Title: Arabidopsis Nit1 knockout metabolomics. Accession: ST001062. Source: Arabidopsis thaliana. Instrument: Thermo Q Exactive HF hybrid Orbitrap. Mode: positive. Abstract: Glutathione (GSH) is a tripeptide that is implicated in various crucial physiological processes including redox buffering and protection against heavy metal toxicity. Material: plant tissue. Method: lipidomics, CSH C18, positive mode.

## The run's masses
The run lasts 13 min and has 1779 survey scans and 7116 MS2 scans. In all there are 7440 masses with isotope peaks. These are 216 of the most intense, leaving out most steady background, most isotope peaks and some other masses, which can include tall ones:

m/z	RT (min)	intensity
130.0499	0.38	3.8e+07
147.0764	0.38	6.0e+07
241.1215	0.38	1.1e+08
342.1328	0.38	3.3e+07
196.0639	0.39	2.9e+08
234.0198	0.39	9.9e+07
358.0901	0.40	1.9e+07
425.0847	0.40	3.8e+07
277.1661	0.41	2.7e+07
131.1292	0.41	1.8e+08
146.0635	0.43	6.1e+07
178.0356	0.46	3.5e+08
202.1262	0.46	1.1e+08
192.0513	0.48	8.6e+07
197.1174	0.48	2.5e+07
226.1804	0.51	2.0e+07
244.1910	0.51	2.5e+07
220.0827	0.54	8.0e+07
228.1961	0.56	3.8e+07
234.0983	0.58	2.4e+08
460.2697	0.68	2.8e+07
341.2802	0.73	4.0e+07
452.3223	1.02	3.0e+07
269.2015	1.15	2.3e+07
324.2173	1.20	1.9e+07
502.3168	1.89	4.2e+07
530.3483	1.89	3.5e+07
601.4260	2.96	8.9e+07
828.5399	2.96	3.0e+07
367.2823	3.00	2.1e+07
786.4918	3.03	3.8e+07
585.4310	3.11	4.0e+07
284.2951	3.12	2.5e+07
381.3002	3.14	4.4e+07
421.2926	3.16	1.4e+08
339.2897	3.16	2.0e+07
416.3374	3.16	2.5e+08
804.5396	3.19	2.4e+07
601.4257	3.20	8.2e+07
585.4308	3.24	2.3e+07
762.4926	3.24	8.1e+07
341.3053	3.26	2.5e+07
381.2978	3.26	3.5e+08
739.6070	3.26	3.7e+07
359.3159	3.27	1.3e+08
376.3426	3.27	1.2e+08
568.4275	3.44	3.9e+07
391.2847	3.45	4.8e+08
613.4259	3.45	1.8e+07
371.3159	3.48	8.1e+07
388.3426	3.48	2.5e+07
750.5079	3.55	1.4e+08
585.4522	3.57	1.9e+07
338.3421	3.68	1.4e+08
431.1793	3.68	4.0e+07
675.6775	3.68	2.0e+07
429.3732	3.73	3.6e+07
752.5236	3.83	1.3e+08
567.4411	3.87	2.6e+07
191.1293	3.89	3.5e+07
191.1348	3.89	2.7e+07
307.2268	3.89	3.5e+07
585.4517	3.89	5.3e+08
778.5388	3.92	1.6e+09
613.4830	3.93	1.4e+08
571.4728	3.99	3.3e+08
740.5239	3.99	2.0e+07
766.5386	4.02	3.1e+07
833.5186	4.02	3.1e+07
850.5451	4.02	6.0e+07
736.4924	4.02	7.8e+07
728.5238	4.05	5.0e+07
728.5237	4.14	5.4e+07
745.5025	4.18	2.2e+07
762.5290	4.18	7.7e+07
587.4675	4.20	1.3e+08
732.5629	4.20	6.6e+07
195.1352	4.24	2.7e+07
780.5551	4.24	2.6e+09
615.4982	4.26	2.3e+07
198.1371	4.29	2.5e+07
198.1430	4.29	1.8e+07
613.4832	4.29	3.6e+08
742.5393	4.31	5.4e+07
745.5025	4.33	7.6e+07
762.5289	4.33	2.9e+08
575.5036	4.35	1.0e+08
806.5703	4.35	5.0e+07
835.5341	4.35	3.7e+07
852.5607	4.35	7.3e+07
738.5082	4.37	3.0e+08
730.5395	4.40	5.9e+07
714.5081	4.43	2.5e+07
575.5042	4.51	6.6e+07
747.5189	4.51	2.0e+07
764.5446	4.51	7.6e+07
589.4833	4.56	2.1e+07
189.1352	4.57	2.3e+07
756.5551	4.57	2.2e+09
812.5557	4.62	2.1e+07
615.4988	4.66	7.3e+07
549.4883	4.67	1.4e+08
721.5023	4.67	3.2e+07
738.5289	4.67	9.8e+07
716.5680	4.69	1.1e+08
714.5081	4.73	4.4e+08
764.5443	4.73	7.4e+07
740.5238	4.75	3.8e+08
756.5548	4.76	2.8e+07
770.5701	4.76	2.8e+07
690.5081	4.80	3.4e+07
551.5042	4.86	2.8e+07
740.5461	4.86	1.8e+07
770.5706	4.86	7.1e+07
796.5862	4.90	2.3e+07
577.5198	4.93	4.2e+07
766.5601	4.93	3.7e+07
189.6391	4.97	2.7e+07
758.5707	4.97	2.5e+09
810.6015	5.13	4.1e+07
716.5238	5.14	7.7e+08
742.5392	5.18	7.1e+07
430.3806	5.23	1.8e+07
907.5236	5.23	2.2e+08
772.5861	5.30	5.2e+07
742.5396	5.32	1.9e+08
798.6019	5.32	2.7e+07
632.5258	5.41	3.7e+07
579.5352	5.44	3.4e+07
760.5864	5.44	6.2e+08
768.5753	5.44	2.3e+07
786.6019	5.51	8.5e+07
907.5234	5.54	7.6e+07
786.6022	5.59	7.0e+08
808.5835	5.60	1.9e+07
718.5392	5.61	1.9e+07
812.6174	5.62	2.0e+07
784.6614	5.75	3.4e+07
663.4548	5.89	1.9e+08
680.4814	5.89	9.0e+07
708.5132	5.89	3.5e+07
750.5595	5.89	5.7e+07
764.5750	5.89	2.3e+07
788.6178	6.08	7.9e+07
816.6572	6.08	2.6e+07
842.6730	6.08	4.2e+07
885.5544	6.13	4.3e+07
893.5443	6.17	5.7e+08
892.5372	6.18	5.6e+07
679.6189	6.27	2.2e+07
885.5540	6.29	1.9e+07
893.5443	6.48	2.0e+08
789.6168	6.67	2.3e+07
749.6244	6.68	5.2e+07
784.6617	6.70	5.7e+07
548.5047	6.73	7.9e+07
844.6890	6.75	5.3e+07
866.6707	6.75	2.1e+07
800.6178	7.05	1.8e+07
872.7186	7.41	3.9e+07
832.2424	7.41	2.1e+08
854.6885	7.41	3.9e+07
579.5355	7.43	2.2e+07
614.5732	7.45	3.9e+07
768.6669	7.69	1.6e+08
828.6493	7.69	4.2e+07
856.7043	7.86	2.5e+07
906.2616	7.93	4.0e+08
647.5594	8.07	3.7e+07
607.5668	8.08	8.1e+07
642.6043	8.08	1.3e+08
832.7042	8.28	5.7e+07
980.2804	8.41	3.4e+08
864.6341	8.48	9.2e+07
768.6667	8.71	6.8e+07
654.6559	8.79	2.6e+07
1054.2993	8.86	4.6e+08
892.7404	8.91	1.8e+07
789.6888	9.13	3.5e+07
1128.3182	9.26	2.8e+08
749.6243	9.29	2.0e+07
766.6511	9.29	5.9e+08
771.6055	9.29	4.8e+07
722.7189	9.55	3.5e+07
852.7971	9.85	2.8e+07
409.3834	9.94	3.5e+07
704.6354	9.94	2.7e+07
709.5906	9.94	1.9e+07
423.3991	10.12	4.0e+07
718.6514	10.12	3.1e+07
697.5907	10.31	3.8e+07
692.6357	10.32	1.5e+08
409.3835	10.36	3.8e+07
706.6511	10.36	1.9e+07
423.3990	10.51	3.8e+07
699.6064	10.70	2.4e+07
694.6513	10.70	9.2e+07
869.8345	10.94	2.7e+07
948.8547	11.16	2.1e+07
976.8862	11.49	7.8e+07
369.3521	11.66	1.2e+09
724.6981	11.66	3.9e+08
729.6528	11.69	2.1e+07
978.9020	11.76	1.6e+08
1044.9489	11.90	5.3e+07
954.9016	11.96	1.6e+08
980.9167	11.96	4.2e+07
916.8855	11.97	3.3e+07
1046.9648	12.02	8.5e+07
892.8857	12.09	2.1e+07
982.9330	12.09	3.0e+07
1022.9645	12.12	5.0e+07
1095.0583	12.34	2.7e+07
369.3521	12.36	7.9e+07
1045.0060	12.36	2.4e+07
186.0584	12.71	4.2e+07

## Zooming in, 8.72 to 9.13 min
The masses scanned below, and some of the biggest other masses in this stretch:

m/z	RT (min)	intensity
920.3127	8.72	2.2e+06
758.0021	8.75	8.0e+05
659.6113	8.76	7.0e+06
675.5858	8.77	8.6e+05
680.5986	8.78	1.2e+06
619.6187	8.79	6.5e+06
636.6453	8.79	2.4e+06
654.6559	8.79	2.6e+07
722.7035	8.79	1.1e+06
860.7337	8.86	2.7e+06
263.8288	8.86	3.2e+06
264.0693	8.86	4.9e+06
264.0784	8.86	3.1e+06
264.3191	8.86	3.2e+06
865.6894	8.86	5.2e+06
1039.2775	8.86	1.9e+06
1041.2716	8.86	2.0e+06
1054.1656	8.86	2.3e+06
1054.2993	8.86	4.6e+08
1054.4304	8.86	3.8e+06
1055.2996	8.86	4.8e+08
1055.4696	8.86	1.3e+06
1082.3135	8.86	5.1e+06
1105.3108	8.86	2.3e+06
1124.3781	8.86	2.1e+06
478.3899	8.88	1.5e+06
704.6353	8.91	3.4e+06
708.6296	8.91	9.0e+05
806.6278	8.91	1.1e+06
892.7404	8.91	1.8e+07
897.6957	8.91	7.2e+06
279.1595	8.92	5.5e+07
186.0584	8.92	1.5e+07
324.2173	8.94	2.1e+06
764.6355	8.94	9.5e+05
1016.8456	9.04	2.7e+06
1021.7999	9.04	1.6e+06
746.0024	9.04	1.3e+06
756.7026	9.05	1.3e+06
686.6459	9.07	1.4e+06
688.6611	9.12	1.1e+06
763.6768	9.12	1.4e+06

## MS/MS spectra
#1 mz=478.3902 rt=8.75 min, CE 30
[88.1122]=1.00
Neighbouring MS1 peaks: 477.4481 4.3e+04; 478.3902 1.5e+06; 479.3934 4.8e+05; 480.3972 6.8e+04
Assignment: Composition C29H52NO4+; not identified further. This scan alone may not settle the call.
Fragment ions:
- 88.1122 C5H14N+

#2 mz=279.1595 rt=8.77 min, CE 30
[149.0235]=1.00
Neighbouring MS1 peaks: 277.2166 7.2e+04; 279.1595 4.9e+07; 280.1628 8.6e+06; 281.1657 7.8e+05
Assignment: [M+H]+ of C16H22O4; a weak lead is Dibutyl phthalate, CCCCOC(=O)c1ccccc1C(=O)OCCCC or something close to it.
Ranked candidates for C16H22O4 [M+H]+:
- 0.48 Dibutyl phthalate, CCCCOC(=O)c1ccccc1C(=O)OCCCC
- 0.06 Diisobutyl phthalate, CC(C)COC(=O)c1ccccc1C(=O)OCC(C)C
- 0.05 Octyl hydrogen phthalate, CCCCCCCCOC(=O)c1ccccc1C(=O)O
- 0.41 not listed
Fragment ions:
- 149.0235 C8H5O3+

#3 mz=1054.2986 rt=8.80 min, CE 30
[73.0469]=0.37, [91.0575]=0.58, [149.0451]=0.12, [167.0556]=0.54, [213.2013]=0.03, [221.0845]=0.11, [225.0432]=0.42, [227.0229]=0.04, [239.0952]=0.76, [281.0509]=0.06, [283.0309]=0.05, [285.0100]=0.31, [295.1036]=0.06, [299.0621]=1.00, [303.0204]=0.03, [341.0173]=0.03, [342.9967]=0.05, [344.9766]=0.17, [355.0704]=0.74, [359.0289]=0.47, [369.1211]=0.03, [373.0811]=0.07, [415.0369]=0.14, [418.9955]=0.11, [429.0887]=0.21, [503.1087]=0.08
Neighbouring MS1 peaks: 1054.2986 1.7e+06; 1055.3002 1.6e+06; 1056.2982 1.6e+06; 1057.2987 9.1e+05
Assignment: Reads as siloxane background ion.

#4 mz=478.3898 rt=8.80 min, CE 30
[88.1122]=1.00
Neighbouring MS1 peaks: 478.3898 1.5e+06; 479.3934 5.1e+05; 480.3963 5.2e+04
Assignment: Composition C29H52NO4+; not identified further. This scan alone may not settle the call.
Fragment ions:
- 88.1122 C5H14N+

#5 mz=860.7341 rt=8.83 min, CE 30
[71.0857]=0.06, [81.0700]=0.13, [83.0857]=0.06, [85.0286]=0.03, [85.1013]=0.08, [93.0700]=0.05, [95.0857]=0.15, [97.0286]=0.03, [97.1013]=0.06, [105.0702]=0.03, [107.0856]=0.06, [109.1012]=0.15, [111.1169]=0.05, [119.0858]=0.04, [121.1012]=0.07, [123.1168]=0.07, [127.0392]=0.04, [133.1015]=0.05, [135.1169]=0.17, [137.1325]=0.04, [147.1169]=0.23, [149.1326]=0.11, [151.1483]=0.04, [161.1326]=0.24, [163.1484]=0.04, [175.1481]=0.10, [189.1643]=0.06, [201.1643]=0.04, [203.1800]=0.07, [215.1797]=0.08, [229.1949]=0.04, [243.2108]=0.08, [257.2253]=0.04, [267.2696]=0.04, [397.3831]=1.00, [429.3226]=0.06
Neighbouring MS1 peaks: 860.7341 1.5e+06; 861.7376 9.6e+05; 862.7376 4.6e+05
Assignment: CCCCCCCCCCCCCCCCCC(=O)OCC1OC(OC2CCC3(C)C(=CCC4C3CCC3(C)C(C(C)CCC(CC)C(C)C)CCC43)C2)C(O)C(O)C1O or a close isomer (C53H94O7, [M+NH4]+).
Fragment ions:
- 71.0857 C5H11+
- 81.0700 C6H9+
- 83.0857 C6H11+
- 85.1013 C6H13+
- 93.0700 C7H9+
- 95.0857 C7H11+
- 97.1013 C7H13+
- 107.0856 C8H11+
- 109.1012 C8H13+
- 111.1169 C8H15+
- 123.1168 C9H15+
- 127.0392 C6H7O3+
- 133.1015 C10H13+
- 135.1169 C10H15+
- 147.1169 C11H15+
- 149.1326 C11H17+
- 161.1326 C12H17+
- 175.1481 C13H19+
- 189.1643 C14H21+
- 203.1800 C15H23+
- 215.1797 C16H23+
- 229.1949 C17H25+
- 243.2108 C18H27+
- 397.3831 C29H49+
- 429.3226 C24H45O6+

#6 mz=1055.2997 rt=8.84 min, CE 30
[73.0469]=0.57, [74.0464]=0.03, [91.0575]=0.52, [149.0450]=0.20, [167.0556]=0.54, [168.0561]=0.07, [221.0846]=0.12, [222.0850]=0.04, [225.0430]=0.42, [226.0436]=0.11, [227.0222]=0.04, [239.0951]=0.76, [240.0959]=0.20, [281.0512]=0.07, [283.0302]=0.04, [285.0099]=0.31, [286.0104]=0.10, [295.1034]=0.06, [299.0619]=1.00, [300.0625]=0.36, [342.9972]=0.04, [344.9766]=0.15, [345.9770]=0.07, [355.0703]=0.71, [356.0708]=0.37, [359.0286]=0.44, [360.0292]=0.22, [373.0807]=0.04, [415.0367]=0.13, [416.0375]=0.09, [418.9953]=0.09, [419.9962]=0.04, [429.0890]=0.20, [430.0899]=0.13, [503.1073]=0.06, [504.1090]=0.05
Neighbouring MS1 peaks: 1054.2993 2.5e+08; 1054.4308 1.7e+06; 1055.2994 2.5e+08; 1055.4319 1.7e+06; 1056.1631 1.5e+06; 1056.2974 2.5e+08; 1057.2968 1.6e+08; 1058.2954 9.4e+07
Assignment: Reads as siloxane background ion.

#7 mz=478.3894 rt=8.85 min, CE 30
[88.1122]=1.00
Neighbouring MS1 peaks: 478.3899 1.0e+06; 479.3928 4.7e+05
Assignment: Composition C29H52NO4+; not identified further. This scan alone may not settle the call.
Fragment ions:
- 88.1122 C5H14N+

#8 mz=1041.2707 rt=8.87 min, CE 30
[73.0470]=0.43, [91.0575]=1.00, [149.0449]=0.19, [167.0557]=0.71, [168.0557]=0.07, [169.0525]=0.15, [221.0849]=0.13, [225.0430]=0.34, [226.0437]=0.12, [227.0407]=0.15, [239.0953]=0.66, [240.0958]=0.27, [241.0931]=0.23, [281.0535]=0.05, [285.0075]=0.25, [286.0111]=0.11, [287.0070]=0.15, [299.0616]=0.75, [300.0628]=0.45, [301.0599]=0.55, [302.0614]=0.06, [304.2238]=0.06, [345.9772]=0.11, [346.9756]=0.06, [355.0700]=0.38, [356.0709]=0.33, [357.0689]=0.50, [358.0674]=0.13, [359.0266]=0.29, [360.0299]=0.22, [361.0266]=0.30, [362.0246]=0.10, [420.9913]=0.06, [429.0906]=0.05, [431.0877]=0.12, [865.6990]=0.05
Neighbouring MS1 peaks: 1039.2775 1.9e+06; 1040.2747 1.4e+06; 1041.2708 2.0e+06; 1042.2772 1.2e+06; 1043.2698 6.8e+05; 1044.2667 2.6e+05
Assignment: Low-mass fragments fit 168.0557 C10H6N3+, 149.0449 C5H9O5+. No confident formula. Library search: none.

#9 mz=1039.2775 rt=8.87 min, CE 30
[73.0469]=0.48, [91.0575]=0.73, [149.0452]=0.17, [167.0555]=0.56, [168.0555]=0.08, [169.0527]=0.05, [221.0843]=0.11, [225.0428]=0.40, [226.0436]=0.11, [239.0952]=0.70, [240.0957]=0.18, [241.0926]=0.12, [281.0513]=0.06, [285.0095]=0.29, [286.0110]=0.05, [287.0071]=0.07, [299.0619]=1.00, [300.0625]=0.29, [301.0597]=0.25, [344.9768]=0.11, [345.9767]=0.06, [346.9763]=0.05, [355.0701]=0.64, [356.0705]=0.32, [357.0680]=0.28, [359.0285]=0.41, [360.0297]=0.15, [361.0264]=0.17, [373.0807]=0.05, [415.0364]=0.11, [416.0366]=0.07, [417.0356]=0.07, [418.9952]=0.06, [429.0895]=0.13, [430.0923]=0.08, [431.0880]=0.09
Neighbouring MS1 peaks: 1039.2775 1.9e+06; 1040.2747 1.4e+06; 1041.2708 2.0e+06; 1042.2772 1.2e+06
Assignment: Reads as siloxane background ion.

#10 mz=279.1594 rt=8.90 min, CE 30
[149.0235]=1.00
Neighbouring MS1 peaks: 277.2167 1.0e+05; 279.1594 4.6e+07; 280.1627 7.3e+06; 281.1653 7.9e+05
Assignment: [M+H]+ of C16H22O4; a weak lead is Dibutyl phthalate, CCCCOC(=O)c1ccccc1C(=O)OCCCC or something close to it.
Ranked candidates for C16H22O4 [M+H]+:
- 0.48 Dibutyl phthalate, CCCCOC(=O)c1ccccc1C(=O)OCCCC
- 0.07 Diisobutyl phthalate, CC(C)COC(=O)c1ccccc1C(=O)OCC(C)C
- 0.05 Octyl hydrogen phthalate, CCCCCCCCOC(=O)c1ccccc1C(=O)O
- 0.04 MEHP, CCCCC(CC)COC(=O)c1ccccc1C(=O)O
- 0.36 not listed
Fragment ions:
- 149.0235 C8H5O3+

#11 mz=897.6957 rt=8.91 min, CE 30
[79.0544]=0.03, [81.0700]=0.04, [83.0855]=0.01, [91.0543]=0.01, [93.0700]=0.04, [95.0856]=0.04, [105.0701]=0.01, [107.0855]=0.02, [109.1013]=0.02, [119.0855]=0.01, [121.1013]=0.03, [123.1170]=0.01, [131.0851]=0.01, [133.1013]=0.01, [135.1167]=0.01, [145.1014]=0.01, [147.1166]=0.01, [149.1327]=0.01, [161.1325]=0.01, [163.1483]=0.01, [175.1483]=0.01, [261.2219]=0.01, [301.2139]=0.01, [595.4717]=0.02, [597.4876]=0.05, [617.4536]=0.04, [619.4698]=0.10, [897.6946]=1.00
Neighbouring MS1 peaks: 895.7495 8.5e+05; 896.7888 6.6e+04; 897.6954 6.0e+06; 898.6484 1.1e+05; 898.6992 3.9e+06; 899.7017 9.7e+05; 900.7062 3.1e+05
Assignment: C57H94NaO6+; most likely C57H94O6 as [M+Na]+. No structure assigned. Class: Glycerolipids.
Fragment ions:
- 79.0544 C6H7+
- 81.0700 C6H9+
- 83.0855 C6H11+
- 91.0543 C7H7+
- 93.0700 C7H9+
- 95.0856 C7H11+
- 105.0701 C8H9+
- 107.0855 C8H11+
- 109.1013 C8H13+
- 119.0855 C9H11+
- 123.1170 C9H15+
- 131.0851 C10H11+
- 133.1013 C10H13+
- 135.1167 C10H15+
- 145.1014 C11H13+
- 147.1166 C11H15+
- 149.1327 C11H17+
- 161.1325 C12H17+
- 163.1483 C12H19+
- 175.1483 C13H19+
- 261.2219 C18H29O+
- 301.2139 C18H30NaO2+
- 617.4536 C39H62NaO4+
- 619.4698 C39H64NaO4+
- 897.6946 C57H94NaO6+ (precursor)

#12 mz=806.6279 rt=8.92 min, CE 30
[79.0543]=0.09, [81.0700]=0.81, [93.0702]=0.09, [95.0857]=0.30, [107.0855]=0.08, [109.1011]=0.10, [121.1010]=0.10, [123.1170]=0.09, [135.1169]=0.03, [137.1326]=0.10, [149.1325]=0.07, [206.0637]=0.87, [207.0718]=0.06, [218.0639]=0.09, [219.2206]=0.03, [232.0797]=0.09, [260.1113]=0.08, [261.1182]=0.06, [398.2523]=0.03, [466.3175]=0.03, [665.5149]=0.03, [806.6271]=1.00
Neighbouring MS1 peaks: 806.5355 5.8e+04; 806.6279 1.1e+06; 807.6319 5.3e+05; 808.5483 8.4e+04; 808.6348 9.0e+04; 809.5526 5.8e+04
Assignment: Low-mass fragments fit 149.1325 C11H17+, 137.1326 C10H17+, 123.1170 C9H15+, 109.1011 C8H13+, 107.0855 C8H11+, 95.0857 C7H11+, 93.0702 C7H9+, 81.0700 C6H9+, 79.0543 C6H7+. No confident formula. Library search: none.

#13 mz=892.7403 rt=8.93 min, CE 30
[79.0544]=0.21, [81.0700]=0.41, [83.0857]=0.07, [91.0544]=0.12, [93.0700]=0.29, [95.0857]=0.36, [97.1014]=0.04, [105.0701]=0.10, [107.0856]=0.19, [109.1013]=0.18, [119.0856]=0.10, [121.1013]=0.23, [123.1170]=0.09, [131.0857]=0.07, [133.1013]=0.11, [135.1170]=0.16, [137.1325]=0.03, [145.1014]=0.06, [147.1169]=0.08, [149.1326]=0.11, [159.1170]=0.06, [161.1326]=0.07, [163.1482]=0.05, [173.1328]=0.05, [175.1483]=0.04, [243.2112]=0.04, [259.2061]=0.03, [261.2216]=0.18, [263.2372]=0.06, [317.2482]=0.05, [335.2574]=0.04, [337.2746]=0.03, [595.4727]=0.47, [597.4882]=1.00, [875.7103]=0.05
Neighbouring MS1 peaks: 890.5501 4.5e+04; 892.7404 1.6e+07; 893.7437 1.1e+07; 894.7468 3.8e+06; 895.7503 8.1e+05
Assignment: Comes out with scan 11, and the two masses fit one molecule, C57H94O6, as [M+Na]+ there and [M+NH4]+ here. Level 3: TG 54:8 | C57H94O6 | [M+NH4]+.
Fragment ions:
- 79.0544 C6H7+
- 81.0700 C6H9+
- 83.0857 C6H11+
- 91.0544 C7H7+
- 93.0700 C7H9+
- 95.0857 C7H11+
- 105.0701 C8H9+
- 107.0856 C8H11+
- 109.1013 C8H13+
- 119.0856 C9H11+
- 123.1170 C9H15+
- 131.0857 C10H11+
- 133.1013 C10H13+
- 135.1170 C10H15+
- 145.1014 C11H13+
- 147.1169 C11H15+
- 149.1326 C11H17+
- 159.1170 C12H15+
- 161.1326 C12H17+
- 163.1482 C12H19+
- 173.1328 C13H17+
- 243.2112 C18H27+
- 261.2216 C18H29O+
- 263.2372 C18H31O+
- 317.2482 C21H33O2+
- 595.4727 C39H63O4+
- 597.4882 C39H65O4+

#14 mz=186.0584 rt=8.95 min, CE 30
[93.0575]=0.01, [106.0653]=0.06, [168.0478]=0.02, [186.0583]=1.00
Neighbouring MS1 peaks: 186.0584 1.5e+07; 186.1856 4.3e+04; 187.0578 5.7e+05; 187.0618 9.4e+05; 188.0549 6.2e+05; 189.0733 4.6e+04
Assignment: Ion formula probably C8H12NO2S+. The call may need more than this one scan.
Fragment ions:
- 93.0575 C6H7N+•
- 106.0653 C7H8N+ (CH4O2S lost)
- 168.0478 C8H10NOS+ (H2O lost)
- 186.0583 C8H12NO2S+ (precursor)

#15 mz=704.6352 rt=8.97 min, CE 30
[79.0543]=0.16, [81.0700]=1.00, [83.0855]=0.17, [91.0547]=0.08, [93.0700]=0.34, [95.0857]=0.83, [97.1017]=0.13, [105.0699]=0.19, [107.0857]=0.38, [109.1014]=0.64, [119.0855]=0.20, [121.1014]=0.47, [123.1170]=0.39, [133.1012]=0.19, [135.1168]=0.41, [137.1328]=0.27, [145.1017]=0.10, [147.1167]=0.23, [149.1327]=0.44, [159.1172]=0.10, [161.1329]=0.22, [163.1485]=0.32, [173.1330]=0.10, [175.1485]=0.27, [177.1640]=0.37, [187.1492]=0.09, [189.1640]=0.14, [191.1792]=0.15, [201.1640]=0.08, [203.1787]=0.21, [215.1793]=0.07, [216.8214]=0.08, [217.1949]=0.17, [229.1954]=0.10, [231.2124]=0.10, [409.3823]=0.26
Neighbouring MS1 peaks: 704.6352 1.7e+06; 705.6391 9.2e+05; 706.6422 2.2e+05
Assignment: C48H82NO2+; most likely C48H78O2 as [M+NH4]+. No structure assigned.
Ranked candidates for C48H78O2 [M+NH4]+:
- 0.10 CCC=CCC=CCC=CCCCCCCCC(=O)OC1CCC23CC24CCC2(C)C(C(C)CCC=C(C)C)CCC2(C)C4CCC3C1(C)C
- 0.10 C=C(C)C1CCC2(C)CCC3(C)C(CCC4C5(C)CCC(OC(=O)CCCCCCCC=CCC=CCC=CCC)C(C)(C)C5CCC43C)C12
- 0.08 CCC=CCC=CCC=CCCCCCCCC(=O)OC1CCC2(C)C3=C(CCC2C1(C)C)C1(C)CCC(C(C)CCC=C(C)C)C1(C)CC3
- 0.72 not listed
Fragment ions:
- 79.0543 C6H7+
- 81.0700 C6H9+
- 83.0855 C6H11+
- 91.0547 C7H7+
- 93.0700 C7H9+
- 95.0857 C7H11+
- 97.1017 C7H13+
- 105.0699 C8H9+
- 107.0857 C8H11+
- 109.1014 C8H13+
- 119.0855 C9H11+
- 123.1170 C9H15+
- 133.1012 C10H13+
- 135.1168 C10H15+
- 137.1328 C10H17+
- 145.1017 C11H13+
- 147.1167 C11H15+
- 149.1327 C11H17+
- 159.1172 C12H15+
- 161.1329 C12H17+
- 163.1485 C12H19+
- 173.1330 C13H17+
- 175.1485 C13H19+
- 177.1640 C13H21+
- 187.1492 C14H19+
- 189.1640 C14H21+
- 191.1792 C14H23+
- 201.1640 C15H21+
- 203.1787 C15H23+
- 215.1793 C16H23+
- 217.1949 C16H25+
- 229.1954 C17H25+
- 409.3823 C30H49+

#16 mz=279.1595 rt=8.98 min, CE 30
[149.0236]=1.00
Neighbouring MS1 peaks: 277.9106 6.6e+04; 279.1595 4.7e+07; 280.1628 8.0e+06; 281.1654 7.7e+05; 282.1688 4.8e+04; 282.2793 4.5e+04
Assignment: [M+H]+ of C16H22O4; a weak lead is Dibutyl phthalate, CCCCOC(=O)c1ccccc1C(=O)OCCCC or something close to it.
Ranked candidates for C16H22O4 [M+H]+:
- 0.47 Dibutyl phthalate, CCCCOC(=O)c1ccccc1C(=O)OCCCC
- 0.06 Diisobutyl phthalate, CC(C)COC(=O)c1ccccc1C(=O)OCC(C)C
- 0.05 Octyl hydrogen phthalate, CCCCCCCCOC(=O)c1ccccc1C(=O)O
- 0.42 not listed
Fragment ions:
- 149.0236 C8H5O3+

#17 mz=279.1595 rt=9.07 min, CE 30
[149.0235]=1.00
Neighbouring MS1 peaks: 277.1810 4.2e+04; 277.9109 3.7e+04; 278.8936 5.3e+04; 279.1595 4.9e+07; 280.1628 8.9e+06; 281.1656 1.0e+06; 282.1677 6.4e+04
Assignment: [M+H]+ of C16H22O4; a weak lead is Dibutyl phthalate, CCCCOC(=O)c1ccccc1C(=O)OCCCC or something close to it. Class: Benzene and substituted derivatives.
Ranked candidates for C16H22O4 [M+H]+:
- 0.48 Dibutyl phthalate, CCCCOC(=O)c1ccccc1C(=O)OCCCC
- 0.08 Diisobutyl phthalate, CC(C)COC(=O)c1ccccc1C(=O)OCC(C)C
- 0.05 Octyl hydrogen phthalate, CCCCCCCCOC(=O)c1ccccc1C(=O)O
- 0.39 not listed
Fragment ions:
- 149.0235 C8H5O3+

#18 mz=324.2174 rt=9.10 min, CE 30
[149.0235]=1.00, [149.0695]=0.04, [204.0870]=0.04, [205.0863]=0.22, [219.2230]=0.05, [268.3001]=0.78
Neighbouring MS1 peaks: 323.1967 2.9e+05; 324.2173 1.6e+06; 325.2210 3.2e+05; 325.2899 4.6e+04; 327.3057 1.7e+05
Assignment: Ion formula probably C18H30NO4+.

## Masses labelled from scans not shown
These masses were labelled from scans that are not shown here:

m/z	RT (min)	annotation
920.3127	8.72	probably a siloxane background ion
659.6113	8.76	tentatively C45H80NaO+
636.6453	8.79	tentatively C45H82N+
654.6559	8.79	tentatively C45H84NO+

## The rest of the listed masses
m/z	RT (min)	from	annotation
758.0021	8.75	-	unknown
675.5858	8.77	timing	probably [M+K]+ of the molecule that gives 654.6559 (tentatively C45H80O)
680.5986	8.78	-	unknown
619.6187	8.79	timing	probably [M+H-H2O]+ of the molecule that gives 654.6559 (tentatively C45H80O)
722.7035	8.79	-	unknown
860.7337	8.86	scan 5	CCCCCCCCCCCCCCCCCC(=O)OCC1OC(OC2CCC3(C)C(=CCC4C3CCC3(C)C(C(C)CCC(CC)C(C)C)CCC43)C2)C(O)C(O)C1O or an isomer, C53H94O7 [M+NH4]+
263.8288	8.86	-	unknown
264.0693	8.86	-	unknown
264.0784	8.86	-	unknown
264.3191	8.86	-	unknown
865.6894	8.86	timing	probably [M+Na]+ of the molecule that gives 860.7337 (C53H94O7)
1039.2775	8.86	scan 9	probably a siloxane background ion
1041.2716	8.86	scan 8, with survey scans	probably an isotope peak of 1039.2775
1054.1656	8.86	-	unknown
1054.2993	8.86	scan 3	probably a siloxane background ion
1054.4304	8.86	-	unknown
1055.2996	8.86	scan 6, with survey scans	probably an isotope peak of 1054.2993
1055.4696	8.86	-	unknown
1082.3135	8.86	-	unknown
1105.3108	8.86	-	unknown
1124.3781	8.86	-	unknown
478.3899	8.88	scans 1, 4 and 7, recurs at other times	probably C29H52NO4+ (perhaps background, or a peak's tail)
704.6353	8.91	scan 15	probably C48H78O2 [M+NH4]+
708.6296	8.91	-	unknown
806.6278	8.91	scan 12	unknown
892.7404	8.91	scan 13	TG 54:8, C57H94O6 [M+NH4]+
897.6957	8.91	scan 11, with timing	probably [M+Na]+ of the molecule that gives 892.7404 (TG 54:8)
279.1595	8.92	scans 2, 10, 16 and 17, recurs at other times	tentatively Dibutyl phthalate or an isomer, C16H22O4 [M+H]+, usually a lab contaminant (perhaps background, or a peak's tail)
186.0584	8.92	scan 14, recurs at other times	tentatively C8H12NO2S+ (perhaps background, or a peak's tail)
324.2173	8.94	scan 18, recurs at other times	tentatively C18H30NO4+ (perhaps background, or a peak's tail)
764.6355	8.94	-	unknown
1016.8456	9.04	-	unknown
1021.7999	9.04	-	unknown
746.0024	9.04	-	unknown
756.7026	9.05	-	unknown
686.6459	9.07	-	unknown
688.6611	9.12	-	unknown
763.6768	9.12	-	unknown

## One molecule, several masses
- At 8.79 min, 3 masses probably come from one molecule, C45H80O: 654.6559 [M+NH4]+, 675.5858 [M+K]+ and 619.6187 [M+H-H2O]+.
- At 8.86 min, 2 masses probably come from one molecule, CCCCCCCCCCCCCCCCCC(=O)OCC1OC(OC2CCC3(C)C(=CCC4C3CCC3(C)C(C(C)CCC(CC)C(C)C)CCC43)C2)C(O)C(O)C1O or an isomer (C53H94O7): 860.7337 [M+NH4]+ and 865.6894 [M+Na]+.
- At 8.91 min, 2 masses probably come from one molecule, TG 54:8 (C57H94O6): 892.7404 [M+NH4]+ and 897.6957 [M+Na]+.